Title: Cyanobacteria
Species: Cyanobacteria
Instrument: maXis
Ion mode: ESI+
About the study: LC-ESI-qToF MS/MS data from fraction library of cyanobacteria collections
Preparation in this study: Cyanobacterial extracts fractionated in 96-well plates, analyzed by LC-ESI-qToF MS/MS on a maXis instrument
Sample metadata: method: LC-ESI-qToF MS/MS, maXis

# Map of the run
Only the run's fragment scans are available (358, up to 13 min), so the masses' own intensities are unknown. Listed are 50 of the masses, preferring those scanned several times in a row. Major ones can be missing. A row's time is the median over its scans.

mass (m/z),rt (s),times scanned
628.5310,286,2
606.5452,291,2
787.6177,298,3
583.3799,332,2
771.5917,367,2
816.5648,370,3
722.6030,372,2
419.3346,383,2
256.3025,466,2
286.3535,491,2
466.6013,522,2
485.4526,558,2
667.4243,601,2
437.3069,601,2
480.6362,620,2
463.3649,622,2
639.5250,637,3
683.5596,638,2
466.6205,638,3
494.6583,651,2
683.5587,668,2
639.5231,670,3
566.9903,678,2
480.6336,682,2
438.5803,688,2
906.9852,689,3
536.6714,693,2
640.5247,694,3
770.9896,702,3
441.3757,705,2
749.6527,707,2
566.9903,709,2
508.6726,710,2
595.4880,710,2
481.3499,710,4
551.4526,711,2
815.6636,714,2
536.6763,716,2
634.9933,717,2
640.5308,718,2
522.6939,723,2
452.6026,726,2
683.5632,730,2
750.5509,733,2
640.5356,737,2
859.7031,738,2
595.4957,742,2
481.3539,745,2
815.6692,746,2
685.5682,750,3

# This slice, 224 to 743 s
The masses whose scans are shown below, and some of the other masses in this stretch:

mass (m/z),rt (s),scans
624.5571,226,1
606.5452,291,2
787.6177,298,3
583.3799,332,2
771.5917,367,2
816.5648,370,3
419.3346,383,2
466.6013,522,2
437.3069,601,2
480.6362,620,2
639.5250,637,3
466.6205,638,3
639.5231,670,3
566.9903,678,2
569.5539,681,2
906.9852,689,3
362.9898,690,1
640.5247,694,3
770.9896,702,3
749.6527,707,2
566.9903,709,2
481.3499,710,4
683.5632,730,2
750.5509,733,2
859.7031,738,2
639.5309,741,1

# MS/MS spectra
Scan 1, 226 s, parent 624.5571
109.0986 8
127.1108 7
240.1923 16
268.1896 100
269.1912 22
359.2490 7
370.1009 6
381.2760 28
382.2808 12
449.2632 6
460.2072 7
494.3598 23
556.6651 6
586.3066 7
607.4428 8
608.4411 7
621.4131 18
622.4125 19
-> Best ion formula, uncertain: C38H74NO5+.

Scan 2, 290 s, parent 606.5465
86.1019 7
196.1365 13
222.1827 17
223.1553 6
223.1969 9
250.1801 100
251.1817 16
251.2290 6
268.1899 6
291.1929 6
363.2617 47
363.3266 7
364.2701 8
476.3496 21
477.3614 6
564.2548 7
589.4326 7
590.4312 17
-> Best ion formula, uncertain: C38H72NO4+.
Annotated peaks:
- 363.3266 C24H43O2+
- 291.1929 C18H27O3+
- 268.1899 C15H26NO3+
- 250.1801 C15H24NO2+
- 222.1827 C14H24NO+

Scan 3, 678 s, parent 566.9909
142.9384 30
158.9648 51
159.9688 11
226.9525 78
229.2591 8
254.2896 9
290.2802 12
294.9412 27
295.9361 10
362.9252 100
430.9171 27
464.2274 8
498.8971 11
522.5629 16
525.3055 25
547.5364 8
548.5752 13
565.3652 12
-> Reads as inorganic or metal-containing ion. This scan alone may not settle the call.

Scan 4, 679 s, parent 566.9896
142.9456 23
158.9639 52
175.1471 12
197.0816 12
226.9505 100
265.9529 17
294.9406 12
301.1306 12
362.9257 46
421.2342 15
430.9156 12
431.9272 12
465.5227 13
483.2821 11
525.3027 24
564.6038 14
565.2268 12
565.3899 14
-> Reads as inorganic or metal-containing ion. This scan alone may not settle the call.

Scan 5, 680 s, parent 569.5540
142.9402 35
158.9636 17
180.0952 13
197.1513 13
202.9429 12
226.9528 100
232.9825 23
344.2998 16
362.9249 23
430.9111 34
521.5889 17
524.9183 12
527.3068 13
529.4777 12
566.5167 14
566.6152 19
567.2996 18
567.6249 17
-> Reads as inorganic or metal-containing ion. This scan alone may not settle the call.

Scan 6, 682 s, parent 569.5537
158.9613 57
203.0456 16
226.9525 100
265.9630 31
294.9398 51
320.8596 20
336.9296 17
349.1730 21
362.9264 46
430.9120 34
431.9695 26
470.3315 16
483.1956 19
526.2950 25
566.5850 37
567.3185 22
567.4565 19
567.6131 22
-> Reads as inorganic or metal-containing ion. This scan alone may not settle the call.

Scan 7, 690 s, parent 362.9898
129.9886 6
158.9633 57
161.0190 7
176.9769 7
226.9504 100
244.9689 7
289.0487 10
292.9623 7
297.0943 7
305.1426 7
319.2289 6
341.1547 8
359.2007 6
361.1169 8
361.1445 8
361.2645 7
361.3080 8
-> Reads as inorganic or metal-containing ion. This scan alone may not settle the call.

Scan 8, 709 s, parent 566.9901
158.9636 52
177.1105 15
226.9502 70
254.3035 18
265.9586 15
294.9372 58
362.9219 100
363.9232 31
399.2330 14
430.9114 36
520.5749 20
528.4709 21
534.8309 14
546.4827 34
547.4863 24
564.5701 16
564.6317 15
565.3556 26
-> Reads as inorganic or metal-containing ion. This scan alone may not settle the call.

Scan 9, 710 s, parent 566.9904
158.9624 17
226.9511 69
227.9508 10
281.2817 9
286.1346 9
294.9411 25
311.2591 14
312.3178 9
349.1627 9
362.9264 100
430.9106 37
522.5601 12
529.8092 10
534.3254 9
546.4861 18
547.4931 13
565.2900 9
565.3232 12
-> Reads as inorganic or metal-containing ion. This scan alone may not settle the call.

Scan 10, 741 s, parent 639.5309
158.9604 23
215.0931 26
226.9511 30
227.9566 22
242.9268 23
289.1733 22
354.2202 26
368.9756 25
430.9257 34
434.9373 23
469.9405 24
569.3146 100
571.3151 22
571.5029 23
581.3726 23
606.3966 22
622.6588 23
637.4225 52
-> Best ion formula, uncertain: C40H72NaO4+. Another ion of the same compound would help confirm this.

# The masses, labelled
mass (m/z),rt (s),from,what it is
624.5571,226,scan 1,tentatively C38H74NO5+
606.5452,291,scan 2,tentatively C38H72NO4+
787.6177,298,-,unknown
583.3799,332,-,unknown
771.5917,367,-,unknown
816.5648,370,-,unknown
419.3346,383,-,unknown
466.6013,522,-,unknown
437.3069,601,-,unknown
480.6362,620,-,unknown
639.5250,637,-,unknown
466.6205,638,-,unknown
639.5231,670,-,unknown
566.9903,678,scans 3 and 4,probably an inorganic or metal-containing ion
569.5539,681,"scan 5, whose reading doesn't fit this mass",unknown
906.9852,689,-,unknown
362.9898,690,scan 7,probably an inorganic or metal-containing ion
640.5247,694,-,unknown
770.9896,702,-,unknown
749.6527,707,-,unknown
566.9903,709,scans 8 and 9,probably an inorganic or metal-containing ion
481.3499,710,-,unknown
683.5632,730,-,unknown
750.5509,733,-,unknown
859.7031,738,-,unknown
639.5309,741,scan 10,tentatively C40H72NaO4+